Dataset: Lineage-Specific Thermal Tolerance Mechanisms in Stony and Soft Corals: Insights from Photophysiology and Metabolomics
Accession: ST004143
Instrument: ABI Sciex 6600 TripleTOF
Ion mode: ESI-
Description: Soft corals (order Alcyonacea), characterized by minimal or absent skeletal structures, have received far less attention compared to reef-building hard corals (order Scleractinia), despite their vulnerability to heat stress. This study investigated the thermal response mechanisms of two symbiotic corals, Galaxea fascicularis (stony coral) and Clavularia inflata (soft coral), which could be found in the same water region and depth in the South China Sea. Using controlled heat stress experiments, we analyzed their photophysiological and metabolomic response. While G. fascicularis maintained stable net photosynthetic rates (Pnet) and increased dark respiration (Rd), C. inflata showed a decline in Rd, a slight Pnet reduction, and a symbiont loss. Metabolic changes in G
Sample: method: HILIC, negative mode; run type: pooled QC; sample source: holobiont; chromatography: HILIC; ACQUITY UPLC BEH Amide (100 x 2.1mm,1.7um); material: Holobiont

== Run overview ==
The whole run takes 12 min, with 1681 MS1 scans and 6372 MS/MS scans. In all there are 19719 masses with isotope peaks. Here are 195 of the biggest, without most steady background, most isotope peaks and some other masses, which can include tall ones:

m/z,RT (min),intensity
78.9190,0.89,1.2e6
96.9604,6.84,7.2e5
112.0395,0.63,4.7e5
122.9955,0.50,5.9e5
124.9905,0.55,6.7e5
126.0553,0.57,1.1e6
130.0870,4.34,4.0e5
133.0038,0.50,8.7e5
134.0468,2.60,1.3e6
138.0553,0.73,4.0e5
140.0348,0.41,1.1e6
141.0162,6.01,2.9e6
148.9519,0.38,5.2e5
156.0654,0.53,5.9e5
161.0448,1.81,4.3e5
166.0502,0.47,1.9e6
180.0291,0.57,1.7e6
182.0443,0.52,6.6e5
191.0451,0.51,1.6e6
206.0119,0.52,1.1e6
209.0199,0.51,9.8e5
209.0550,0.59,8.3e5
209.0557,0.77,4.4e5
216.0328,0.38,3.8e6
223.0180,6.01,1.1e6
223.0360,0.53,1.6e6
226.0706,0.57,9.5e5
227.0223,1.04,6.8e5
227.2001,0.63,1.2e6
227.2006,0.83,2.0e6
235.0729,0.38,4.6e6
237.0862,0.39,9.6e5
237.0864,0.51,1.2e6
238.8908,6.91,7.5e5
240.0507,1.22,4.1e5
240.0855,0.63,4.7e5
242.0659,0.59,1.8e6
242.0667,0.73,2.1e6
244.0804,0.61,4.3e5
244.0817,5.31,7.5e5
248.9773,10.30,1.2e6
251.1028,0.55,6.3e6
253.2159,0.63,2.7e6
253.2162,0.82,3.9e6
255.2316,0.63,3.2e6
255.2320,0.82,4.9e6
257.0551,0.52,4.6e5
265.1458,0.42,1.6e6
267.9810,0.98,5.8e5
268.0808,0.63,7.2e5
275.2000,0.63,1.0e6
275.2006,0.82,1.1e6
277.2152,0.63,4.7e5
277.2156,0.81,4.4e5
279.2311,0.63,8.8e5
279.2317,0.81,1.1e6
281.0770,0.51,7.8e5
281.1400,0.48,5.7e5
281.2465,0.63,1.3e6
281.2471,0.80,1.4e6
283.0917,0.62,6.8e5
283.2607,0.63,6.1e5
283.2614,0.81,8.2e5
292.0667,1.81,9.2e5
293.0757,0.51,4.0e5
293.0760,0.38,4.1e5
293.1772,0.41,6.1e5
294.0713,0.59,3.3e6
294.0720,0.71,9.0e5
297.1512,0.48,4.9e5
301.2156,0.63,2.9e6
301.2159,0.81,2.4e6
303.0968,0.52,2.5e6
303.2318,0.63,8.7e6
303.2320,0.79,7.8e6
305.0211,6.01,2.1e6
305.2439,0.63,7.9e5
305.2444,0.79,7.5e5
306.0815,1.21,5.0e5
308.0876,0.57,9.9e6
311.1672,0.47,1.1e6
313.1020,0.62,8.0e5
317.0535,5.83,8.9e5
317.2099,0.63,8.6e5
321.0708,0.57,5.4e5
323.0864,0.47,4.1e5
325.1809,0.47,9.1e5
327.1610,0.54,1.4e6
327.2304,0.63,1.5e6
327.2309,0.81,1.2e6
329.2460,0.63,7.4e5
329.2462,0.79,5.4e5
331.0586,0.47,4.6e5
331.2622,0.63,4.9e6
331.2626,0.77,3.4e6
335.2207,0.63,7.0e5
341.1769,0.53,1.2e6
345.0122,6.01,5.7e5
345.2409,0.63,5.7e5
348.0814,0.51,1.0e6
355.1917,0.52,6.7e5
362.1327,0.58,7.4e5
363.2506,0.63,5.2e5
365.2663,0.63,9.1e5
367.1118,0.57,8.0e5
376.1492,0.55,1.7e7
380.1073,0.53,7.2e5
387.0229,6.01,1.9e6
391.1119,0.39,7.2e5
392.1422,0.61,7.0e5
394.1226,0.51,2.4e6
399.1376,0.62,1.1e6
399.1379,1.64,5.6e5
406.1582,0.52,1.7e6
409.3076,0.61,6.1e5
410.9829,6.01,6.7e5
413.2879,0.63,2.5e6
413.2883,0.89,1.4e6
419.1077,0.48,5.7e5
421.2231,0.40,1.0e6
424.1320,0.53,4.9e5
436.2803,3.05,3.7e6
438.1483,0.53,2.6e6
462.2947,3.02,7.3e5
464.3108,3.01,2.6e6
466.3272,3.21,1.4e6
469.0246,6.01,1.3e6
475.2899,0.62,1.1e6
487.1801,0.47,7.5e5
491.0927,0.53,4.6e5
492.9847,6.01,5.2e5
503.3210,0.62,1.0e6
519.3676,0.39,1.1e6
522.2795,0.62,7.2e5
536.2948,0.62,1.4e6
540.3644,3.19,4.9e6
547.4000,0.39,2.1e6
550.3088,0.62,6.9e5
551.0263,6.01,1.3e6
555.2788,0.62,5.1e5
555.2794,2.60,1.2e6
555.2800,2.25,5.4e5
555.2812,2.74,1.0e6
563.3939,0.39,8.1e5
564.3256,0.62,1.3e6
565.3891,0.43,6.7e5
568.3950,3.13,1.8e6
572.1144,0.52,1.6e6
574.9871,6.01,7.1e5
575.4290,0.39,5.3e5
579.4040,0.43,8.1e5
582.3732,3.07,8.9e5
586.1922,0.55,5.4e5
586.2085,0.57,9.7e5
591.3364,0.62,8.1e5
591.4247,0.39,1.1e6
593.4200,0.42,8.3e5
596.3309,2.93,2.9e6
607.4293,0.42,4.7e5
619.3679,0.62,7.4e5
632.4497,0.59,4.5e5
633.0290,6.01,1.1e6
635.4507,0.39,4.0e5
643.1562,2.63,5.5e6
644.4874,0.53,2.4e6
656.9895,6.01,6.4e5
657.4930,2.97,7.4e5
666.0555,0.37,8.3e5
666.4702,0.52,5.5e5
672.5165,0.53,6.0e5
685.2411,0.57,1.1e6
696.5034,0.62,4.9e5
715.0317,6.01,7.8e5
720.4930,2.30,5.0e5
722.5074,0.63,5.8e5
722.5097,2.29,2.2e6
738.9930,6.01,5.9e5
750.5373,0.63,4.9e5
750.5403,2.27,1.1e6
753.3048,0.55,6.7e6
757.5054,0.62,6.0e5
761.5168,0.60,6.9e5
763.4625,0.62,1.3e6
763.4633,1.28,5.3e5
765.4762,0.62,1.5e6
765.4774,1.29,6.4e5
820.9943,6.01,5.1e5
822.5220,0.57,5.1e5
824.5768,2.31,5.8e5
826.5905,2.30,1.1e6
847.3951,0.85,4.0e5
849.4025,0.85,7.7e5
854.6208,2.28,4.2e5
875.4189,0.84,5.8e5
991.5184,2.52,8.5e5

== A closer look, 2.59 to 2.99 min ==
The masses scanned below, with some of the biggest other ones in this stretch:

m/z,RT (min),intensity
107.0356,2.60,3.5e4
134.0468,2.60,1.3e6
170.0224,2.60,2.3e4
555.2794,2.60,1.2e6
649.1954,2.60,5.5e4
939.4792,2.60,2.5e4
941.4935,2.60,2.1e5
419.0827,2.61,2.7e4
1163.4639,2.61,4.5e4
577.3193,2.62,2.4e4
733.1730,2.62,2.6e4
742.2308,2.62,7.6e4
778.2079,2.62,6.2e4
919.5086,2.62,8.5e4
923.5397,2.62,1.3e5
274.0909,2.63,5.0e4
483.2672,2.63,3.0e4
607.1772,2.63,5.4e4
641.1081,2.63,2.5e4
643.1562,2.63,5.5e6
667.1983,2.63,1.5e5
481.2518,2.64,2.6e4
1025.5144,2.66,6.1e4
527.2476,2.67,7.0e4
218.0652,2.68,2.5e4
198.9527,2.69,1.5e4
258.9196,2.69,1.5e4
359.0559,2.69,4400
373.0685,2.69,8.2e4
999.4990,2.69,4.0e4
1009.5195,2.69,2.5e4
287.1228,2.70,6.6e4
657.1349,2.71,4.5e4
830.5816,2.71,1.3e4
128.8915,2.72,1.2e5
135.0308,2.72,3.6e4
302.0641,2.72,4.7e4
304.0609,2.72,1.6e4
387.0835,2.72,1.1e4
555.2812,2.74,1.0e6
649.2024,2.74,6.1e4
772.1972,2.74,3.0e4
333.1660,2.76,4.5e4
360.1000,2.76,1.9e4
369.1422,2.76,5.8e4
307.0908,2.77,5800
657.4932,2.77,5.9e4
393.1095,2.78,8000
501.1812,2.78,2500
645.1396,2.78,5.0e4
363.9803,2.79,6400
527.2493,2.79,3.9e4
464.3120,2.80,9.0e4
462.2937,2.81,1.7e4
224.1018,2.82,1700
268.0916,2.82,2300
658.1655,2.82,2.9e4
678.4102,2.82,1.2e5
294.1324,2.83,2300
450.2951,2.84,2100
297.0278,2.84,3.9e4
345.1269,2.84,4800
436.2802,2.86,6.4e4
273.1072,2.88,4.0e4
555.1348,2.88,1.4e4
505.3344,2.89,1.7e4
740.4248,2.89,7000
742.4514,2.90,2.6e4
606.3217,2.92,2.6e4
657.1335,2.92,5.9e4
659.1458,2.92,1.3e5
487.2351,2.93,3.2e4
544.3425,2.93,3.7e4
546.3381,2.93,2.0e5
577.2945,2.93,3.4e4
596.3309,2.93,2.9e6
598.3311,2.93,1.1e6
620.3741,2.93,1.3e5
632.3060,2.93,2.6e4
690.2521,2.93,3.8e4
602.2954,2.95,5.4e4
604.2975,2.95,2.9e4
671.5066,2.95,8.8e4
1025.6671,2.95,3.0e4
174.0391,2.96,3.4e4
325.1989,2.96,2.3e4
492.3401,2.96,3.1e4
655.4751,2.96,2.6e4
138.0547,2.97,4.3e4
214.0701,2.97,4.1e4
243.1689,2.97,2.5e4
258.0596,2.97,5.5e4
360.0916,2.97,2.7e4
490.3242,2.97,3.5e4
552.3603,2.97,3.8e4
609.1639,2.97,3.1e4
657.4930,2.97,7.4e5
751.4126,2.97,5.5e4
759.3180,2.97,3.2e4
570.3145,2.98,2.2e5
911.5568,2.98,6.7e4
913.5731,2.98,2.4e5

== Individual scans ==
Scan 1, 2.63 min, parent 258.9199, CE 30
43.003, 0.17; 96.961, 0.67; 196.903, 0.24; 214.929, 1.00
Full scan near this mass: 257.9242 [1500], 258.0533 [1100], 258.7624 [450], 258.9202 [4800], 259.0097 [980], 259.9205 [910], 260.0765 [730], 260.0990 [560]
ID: Likely inorganic or metal-containing ion. This scan alone may not settle the call. Confidence 0.78.

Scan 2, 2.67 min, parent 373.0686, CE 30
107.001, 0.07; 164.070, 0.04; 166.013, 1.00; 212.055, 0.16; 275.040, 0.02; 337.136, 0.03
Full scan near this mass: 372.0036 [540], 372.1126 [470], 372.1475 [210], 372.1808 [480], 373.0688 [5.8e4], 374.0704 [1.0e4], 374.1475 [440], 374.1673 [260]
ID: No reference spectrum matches. Formula candidates: C14H17N2O8S- 0.37; C18H17N2O3S2- 0.08.

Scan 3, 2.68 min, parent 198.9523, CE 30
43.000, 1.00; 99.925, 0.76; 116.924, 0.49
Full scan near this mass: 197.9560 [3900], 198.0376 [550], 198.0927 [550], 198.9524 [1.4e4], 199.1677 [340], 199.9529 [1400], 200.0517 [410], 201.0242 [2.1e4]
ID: Likely inorganic or metal-containing ion. This scan alone may not settle the call. Confidence 0.78.

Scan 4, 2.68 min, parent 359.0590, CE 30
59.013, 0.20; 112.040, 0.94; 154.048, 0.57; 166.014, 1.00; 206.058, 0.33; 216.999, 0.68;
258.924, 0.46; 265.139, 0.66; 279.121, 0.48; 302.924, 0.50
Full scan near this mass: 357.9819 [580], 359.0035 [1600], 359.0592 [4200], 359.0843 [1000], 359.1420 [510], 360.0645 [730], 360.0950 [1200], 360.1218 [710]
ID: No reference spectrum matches. No formula scored well. Fragments with one fitting formula: 59.013 C2H3O2-.

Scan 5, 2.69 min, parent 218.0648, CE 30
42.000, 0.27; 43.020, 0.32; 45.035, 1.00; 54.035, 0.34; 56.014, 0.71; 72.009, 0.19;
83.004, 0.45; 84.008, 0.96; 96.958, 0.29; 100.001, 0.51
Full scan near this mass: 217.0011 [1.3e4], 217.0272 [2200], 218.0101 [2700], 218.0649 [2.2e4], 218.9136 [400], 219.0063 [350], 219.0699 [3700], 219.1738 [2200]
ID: C8H12NO6-; most likely C8H13NO6 as [M-H]-. No structure assigned. Confidence 0.87. Likely class: Carboxylic acids and derivatives.
Possible structures for C8H13NO6 [M-H]- (probability): 0.19 CCOC(=O)C(=O)NC(C(=O)O)C(C)O (in silico) | 0.81 none of these
Fragment ions: 42.000 = CNO- | 43.020 = C2H3O- | 45.035 = C2H5O- | 54.035 = C3H4N- | 56.014 = C2H2NO- | 72.009 = C2H2NO2- | 84.008 = C3H2NO2-

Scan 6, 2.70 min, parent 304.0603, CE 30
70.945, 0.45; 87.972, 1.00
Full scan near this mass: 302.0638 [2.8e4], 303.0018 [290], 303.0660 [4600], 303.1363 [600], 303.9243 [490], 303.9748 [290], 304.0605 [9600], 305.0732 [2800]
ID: Likely inorganic or metal-containing ion. This scan alone may not settle the call. Confidence 0.78.

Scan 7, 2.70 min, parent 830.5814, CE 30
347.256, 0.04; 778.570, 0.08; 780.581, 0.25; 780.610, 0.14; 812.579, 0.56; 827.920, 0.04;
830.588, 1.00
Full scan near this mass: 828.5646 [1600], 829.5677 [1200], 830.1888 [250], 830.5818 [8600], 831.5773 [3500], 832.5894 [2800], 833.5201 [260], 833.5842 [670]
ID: Ion formula probably C45H83NO10P-. What was isolated is the M+2 isotope of that ion.

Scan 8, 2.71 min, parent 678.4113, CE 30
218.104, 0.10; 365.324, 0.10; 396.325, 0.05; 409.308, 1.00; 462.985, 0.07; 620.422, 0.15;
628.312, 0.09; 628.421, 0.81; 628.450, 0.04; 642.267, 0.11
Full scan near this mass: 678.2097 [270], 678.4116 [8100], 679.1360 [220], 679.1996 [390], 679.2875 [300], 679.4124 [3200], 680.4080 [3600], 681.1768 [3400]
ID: [M+Cl]- of C38H61NO7; a weak lead is CCC=CCC=CCC=CCC=CCC=CCC=CCC=CCCCCCC(=O)OCC(O)COC(OCC[N+](C)(C)C)C(=O)[O-] or something close to it. Confidence 0.63.
Fragment ions: 218.104 = C9H16NO5- | 365.324 = C27H41- | 396.325 = C27H42NO- | 628.421 = C37H58NO7- (loss of CH3Cl)

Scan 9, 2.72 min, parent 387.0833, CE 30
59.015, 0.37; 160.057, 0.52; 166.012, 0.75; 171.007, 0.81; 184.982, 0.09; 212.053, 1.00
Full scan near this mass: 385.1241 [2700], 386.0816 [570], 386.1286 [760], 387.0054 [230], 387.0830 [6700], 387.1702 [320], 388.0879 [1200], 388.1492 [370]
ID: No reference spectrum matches. Formula candidates: C15H19N2O8S- 0.25. Fragments with one fitting formula: 59.015 C2H3O2-.

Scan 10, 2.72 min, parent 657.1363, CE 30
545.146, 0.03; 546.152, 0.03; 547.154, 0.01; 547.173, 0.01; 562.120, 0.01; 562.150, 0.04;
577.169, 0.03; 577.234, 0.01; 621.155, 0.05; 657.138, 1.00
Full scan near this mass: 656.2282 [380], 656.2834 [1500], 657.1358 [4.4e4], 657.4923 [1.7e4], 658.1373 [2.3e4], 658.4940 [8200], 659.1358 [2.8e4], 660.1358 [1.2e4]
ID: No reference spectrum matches. No formula scored well. Losses from the precursor: HCl to 621.155, HPO3 to 577.169.

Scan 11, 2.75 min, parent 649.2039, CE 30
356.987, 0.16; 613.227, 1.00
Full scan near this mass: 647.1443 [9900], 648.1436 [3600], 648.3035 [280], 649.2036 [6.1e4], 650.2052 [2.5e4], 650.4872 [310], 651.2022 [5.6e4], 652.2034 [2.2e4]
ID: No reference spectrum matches. Formula candidates: C25H42ClO17- 0.11. Losses from the precursor: HCl to 613.227.

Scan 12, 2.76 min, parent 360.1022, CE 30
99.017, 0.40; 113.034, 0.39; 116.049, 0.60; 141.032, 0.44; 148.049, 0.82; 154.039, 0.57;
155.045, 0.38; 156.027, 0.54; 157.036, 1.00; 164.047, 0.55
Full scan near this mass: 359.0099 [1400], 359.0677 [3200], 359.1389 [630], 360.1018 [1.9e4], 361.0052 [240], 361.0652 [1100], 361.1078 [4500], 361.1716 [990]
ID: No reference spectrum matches. No formula scored well. Fragments with one fitting formula: 113.034 C4H5N2O2-.

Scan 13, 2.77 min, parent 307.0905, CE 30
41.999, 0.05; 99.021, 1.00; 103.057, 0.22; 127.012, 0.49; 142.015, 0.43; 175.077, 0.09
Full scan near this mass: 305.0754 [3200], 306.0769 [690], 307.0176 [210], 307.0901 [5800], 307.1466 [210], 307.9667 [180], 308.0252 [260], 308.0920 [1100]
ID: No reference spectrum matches. Formula candidates: C14H15N2O6- 0.25.

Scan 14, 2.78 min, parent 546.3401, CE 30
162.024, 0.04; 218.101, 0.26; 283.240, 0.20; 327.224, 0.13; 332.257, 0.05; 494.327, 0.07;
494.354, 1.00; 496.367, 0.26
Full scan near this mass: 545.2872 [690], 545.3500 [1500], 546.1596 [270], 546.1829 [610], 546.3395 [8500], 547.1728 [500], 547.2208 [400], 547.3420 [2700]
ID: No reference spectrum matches. Formula candidates: C28H52NO7S- 0.29.

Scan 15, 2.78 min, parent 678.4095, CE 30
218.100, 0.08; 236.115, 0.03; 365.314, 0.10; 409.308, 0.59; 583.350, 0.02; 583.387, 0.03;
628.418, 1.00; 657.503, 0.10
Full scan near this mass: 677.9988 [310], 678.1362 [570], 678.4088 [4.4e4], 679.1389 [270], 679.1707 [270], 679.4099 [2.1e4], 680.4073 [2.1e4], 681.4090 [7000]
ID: [M+Cl]- of C38H61NO7; a weak lead is CCC=CCC=CCC=CCC=CCC=CCC=CCC=CCCCCCC(=O)OCC(O)COC(OCC[N+](C)(C)C)C(=O)[O-] or something close to it. Confidence 0.66.

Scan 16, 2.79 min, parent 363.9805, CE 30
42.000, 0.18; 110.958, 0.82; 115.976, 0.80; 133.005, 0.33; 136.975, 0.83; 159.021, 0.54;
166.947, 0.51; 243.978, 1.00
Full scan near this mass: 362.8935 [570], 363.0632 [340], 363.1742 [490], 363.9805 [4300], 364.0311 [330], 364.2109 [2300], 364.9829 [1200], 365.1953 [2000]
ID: Likely inorganic or metal-containing ion. Confidence 0.80.

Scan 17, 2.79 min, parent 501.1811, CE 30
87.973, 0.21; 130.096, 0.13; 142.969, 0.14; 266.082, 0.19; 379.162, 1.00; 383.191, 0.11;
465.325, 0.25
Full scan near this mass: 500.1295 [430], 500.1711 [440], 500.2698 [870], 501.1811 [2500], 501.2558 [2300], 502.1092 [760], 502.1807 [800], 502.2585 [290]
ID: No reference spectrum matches. No formula scored well. The spectrum may be mixed.

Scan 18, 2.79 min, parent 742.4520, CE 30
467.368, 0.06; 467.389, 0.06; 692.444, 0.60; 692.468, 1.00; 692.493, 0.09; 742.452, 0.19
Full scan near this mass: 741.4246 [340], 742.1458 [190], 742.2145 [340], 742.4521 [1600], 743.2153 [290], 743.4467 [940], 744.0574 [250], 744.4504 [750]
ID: Ion formula probably C40H70ClNO7P-. This scan alone may not settle the call.

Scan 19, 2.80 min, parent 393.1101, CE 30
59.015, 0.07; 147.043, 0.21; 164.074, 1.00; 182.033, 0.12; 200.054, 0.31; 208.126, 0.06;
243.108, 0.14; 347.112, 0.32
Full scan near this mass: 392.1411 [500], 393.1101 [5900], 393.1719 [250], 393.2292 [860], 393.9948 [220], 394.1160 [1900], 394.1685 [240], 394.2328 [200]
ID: Ion formula probably C21H17N2O6-. This scan alone may not settle the call. Some main peaks are unassigned, so the spectrum may be mixed.

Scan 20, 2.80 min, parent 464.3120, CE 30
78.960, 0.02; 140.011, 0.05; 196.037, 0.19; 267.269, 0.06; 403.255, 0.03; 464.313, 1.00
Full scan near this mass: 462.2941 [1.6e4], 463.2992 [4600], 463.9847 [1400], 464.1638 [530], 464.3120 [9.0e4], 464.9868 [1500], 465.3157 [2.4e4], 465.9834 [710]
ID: Composition C23H47NO6P-; not identified further. Confidence 1.00. Likely class: Glycerophospholipids.
Fragment ions: 78.960 = O3P- | 140.011 = C2H7NO4P- | 196.037 = C5H11NO5P- | 267.269 = C18H35O- | 464.313 = precursor

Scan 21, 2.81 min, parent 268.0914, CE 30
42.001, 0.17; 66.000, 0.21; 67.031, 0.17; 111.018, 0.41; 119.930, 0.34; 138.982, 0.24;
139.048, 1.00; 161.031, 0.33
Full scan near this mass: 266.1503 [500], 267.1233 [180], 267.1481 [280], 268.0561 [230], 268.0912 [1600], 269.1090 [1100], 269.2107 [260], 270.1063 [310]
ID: C11H14N3O5-; most likely C11H15N3O5 as [M-H]-. No structure assigned. Confidence 0.79. Likely class: Carboxylic acids and derivatives. This scan alone may not settle the call.
Fragment ions: 67.031 = C3H3N2-

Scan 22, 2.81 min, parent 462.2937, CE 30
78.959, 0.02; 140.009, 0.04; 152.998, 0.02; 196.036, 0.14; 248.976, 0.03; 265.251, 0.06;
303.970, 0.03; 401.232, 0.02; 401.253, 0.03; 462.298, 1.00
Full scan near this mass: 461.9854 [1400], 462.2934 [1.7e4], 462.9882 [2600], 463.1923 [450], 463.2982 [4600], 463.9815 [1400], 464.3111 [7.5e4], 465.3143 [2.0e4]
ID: Composition C23H45NO6P-; not identified further. Confidence 0.99. Likely class: Glycerophospholipids.
Fragment ions: 78.959 = O3P- | 196.036 = C5H11NO5P- | 265.251 = C18H33O- | 462.298 = precursor

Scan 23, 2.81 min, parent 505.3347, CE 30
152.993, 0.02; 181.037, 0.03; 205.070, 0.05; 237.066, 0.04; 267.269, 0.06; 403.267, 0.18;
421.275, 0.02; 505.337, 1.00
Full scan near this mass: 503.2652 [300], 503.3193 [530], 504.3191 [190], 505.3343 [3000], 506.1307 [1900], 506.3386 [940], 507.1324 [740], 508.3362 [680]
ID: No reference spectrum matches. No formula scored well.

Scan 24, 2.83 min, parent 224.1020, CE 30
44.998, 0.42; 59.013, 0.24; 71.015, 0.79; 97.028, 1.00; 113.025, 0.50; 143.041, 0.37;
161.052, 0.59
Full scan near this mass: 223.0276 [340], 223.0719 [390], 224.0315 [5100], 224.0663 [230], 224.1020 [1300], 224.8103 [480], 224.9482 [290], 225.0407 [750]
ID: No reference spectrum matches. No formula scored well. Fragments with one fitting formula: 113.025 C5H5O3-, 71.015 C3H3O2-, 59.013 C2H3O2-. Possible markers: 113.025 (hexuronic acid or hexose fragment). The spectrum may be mixed.

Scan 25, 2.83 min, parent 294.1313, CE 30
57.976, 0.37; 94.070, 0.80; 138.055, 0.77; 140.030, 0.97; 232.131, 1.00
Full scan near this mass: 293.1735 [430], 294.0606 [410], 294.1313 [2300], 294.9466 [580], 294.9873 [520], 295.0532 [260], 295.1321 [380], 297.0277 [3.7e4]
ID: Ion formula probably C15H20NO5-. This scan alone may not settle the call. Some main peaks are unassigned, so the spectrum may be mixed.

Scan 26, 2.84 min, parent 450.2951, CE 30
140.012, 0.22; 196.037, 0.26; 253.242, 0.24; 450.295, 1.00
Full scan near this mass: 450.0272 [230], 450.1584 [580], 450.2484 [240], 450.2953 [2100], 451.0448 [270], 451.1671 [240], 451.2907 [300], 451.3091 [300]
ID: C22H45NO6P-; most likely C22H46NO6P as [M-H]-. No structure assigned. Confidence 0.93. Likely class: Glycerophospholipids. This scan alone may not settle the call.
Fragment ions: 140.012 = C2H7NO4P- | 196.037 = C5H11NO5P- | 450.295 = precursor

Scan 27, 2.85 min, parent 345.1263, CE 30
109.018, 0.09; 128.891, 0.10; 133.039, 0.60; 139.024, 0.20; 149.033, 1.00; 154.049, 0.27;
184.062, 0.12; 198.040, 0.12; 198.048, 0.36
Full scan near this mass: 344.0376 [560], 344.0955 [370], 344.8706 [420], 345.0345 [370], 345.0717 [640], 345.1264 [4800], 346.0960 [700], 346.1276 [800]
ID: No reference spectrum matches. Formula candidates: C14H21N2O8- 0.13.

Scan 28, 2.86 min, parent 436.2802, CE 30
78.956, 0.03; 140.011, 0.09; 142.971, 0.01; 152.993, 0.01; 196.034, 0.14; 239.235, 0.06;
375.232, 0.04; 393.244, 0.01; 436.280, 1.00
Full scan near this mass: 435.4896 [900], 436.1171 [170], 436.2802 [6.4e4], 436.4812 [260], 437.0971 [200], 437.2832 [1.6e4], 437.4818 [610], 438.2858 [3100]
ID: Composition C21H43NO6P-; not identified further. Confidence 1.00. Likely class: Glycerophospholipids.
Fragment ions: 140.011 = C2H7NO4P- | 239.235 = C16H31O- | 375.232 = C19H36O5P- (loss of C2H7NO) | 393.244 = C19H38O6P- (loss of C2H5N) | 436.280 = precursor

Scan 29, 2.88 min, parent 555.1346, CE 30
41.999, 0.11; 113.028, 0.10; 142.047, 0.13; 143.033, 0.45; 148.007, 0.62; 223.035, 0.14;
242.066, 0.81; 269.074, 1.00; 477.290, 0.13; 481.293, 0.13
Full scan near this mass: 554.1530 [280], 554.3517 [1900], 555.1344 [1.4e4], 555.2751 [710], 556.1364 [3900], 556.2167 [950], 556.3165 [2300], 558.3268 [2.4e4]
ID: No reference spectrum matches. No formula scored well.

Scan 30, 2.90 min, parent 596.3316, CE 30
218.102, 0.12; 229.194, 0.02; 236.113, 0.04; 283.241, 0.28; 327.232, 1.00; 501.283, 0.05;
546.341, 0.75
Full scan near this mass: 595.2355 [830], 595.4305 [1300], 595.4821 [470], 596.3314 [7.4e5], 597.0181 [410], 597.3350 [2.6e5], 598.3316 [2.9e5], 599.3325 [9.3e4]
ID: [M+Cl]- of C32H51NO7; a weak lead is LDGCC 22:6, CCC=CCC=CCC=CCC=CCC=CCC=CCCC(=O)OCC(O)COC(OCC[N+](C)(C)C)C(=O)[O-] or something close to it. Confidence 0.52.
Fragment ions: 218.102 = C9H16NO5- | 236.113 = C9H18NO6- | 283.241 = C21H31- | 327.232 = C22H31O2-

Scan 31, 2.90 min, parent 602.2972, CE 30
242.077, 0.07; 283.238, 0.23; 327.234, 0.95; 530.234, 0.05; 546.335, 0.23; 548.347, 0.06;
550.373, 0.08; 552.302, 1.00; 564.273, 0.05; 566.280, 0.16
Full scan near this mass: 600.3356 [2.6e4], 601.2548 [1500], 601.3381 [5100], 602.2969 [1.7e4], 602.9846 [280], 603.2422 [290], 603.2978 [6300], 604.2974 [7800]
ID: Ion formula probably C30H50ClNO7P-.

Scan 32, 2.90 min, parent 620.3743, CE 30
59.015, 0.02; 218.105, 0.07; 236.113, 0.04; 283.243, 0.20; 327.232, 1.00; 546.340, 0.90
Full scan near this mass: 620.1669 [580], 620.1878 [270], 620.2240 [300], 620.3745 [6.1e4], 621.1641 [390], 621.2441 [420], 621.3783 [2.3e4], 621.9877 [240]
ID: Appears at about the same time as scan 30, and together they fit one molecule, C32H51NO7, as [M+Cl]- there and [M+CH3COO]- here. From this scan alone: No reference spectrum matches. Formula candidates: C34H54NO9- 0.11.

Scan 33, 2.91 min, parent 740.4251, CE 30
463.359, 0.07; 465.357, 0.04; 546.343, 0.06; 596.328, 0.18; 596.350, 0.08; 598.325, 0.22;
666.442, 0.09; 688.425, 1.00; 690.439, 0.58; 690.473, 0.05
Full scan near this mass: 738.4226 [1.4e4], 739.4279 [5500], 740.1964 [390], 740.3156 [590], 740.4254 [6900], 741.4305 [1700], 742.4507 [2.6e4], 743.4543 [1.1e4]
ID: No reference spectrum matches. Formula candidates: C35H68NO11P2- 0.38.

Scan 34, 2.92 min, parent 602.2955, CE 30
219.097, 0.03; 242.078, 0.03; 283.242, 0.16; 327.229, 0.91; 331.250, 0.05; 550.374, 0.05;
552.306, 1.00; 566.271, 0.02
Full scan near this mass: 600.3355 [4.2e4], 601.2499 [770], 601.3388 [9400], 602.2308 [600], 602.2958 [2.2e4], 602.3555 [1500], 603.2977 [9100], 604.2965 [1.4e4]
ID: A weak lead: LPC 22:6, C30H50NO7P, [M+Cl]-. Confidence 0.67.
Fragment ions: 283.242 = C21H31-

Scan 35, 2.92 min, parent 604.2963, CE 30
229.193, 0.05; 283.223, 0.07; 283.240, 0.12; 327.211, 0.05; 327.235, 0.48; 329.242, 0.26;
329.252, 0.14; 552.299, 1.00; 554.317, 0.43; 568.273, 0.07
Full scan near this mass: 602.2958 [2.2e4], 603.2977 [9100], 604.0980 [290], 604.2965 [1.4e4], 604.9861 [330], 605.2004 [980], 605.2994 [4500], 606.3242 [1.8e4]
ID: Ion formula probably C30H50ClNO7P-. What was isolated is the M+2 isotope of that ion.

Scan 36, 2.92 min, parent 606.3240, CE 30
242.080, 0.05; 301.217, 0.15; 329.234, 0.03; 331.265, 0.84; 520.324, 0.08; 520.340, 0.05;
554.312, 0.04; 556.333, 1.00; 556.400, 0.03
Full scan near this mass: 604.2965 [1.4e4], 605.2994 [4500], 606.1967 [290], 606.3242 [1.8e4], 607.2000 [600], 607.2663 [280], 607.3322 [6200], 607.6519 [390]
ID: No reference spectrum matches. Formula candidates: C32H48NO10- 0.23.

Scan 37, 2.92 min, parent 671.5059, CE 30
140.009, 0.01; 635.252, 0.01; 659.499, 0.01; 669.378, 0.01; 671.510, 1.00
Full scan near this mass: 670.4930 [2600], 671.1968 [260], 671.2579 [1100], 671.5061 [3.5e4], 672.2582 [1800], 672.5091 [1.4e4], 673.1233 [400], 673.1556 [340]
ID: Ion formula probably C37H72N2O6P-. This scan alone may not settle the call.

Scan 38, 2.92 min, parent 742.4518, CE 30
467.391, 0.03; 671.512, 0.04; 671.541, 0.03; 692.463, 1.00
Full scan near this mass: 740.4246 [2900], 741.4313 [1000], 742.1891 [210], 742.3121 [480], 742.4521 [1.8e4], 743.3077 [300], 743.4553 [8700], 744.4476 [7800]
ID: A weak lead: LPC 32:6, C40H70NO7P, [M+Cl]-. Confidence 0.57.

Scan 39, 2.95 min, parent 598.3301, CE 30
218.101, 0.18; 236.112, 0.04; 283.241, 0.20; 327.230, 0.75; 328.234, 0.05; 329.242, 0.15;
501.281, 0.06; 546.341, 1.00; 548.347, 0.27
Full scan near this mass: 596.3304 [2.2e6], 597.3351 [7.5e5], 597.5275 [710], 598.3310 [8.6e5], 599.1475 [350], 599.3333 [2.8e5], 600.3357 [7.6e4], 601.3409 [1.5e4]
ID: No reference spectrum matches. Formula candidates: C33H48N3O5S- 0.09.

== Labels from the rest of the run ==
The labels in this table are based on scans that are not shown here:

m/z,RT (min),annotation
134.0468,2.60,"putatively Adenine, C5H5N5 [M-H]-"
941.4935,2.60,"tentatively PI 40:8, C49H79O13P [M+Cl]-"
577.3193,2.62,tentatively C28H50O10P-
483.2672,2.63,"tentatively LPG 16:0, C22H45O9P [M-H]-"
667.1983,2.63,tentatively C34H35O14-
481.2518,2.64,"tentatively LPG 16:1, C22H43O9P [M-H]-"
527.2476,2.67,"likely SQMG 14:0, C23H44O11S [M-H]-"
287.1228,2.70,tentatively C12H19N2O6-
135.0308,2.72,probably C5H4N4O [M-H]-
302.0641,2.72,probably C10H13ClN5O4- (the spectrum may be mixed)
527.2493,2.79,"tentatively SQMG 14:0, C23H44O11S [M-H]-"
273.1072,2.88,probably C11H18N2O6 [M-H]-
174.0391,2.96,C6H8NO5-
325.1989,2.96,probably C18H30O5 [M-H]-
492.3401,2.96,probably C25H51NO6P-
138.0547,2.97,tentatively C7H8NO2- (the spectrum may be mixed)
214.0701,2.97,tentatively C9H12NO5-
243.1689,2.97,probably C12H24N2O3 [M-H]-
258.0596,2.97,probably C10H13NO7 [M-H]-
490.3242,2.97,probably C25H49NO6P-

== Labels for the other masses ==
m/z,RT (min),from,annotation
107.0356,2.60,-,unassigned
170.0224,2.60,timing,probably [M+Cl]- of the molecule that gives 134.0468 (putatively Adenine)
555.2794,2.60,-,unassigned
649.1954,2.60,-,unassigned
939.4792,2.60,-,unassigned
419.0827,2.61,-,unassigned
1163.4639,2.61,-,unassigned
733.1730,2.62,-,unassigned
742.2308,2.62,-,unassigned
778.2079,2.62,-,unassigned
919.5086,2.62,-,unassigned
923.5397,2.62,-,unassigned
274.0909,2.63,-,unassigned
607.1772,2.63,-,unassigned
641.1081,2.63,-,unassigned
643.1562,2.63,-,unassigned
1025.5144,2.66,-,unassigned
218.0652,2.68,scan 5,probably C8H13NO6 [M-H]-
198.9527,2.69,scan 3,probably an inorganic or metal-containing ion
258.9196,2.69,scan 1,probably an inorganic or metal-containing ion
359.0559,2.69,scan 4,unassigned
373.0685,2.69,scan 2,unassigned
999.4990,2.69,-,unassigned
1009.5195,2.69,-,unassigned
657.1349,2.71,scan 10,unassigned
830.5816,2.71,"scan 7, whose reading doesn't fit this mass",unassigned
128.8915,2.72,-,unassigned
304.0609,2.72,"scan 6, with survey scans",probably an isotope peak of 302.0641
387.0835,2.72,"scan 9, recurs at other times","unassigned (perhaps background, or a peak's tail)"
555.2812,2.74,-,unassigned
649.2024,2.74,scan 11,unassigned
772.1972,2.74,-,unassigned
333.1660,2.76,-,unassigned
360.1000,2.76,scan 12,unassigned
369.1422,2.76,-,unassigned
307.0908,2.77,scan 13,unassigned
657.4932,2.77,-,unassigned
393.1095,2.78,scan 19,tentatively C21H17N2O6- (the spectrum may be mixed)
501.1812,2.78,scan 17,unassigned
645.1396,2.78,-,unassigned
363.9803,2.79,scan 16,probably an inorganic or metal-containing ion
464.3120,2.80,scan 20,C23H47NO6P-
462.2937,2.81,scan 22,C23H45NO6P-
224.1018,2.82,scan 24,unassigned
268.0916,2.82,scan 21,probably C11H15N3O5 [M-H]-
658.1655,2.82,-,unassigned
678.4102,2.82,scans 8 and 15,"tentatively CCC=CCC=CCC=CCC=CCC=CCC=CCC=CCCCCCC(=O)OCC(O)COC(OCC[N+](C)(C)C)C(=O)[O-] or an isomer, C38H61NO7 [M+Cl]-"
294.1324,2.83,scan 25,tentatively C15H20NO5- (the spectrum may be mixed)
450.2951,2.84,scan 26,probably C22H46NO6P [M-H]-
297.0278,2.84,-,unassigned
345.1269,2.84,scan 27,unassigned
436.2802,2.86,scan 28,C21H43NO6P-
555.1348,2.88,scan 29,unassigned
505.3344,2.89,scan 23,unassigned
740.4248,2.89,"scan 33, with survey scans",probably an isotope peak of 738.4208
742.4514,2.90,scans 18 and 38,"tentatively LPC 32:6, C40H70NO7P [M+Cl]-"
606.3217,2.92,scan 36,unassigned
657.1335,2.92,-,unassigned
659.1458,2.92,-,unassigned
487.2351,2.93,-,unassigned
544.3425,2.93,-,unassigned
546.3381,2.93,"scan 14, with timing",probably an in-source fragment of the molecule that gives 596.3309 (tentatively LDGCC 22:6 or an isomer)
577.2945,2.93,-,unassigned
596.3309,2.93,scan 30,"tentatively LDGCC 22:6 or an isomer, C32H51NO7 [M+Cl]-"
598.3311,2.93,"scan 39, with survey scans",probably an isotope peak of 596.3309
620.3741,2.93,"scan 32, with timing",probably [M+CH3COO]- of the molecule that gives 596.3309 (tentatively LDGCC 22:6 or an isomer)
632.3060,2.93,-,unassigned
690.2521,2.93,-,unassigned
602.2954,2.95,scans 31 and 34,"tentatively LPC 22:6, C30H50NO7P [M+Cl]-"
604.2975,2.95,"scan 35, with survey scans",probably an isotope peak of 602.2954
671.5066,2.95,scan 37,tentatively C37H72N2O6P-
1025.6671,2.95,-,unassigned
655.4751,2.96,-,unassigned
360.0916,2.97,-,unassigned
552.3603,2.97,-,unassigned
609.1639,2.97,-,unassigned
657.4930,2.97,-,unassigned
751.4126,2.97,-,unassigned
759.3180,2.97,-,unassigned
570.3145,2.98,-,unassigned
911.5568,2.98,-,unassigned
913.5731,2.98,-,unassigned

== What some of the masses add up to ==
- At 2.60 min, 2 masses probably come from one molecule, putatively Adenine (C5H5N5): 134.0468 [M-H]- and 170.0224 [M+Cl]-.
- At 2.93 min, 3 masses probably come from one molecule, tentatively LDGCC 22:6 or an isomer (C32H51NO7): 596.3309 [M+Cl]-, 620.3741 [M+CH3COO]- and 546.3381 fragment.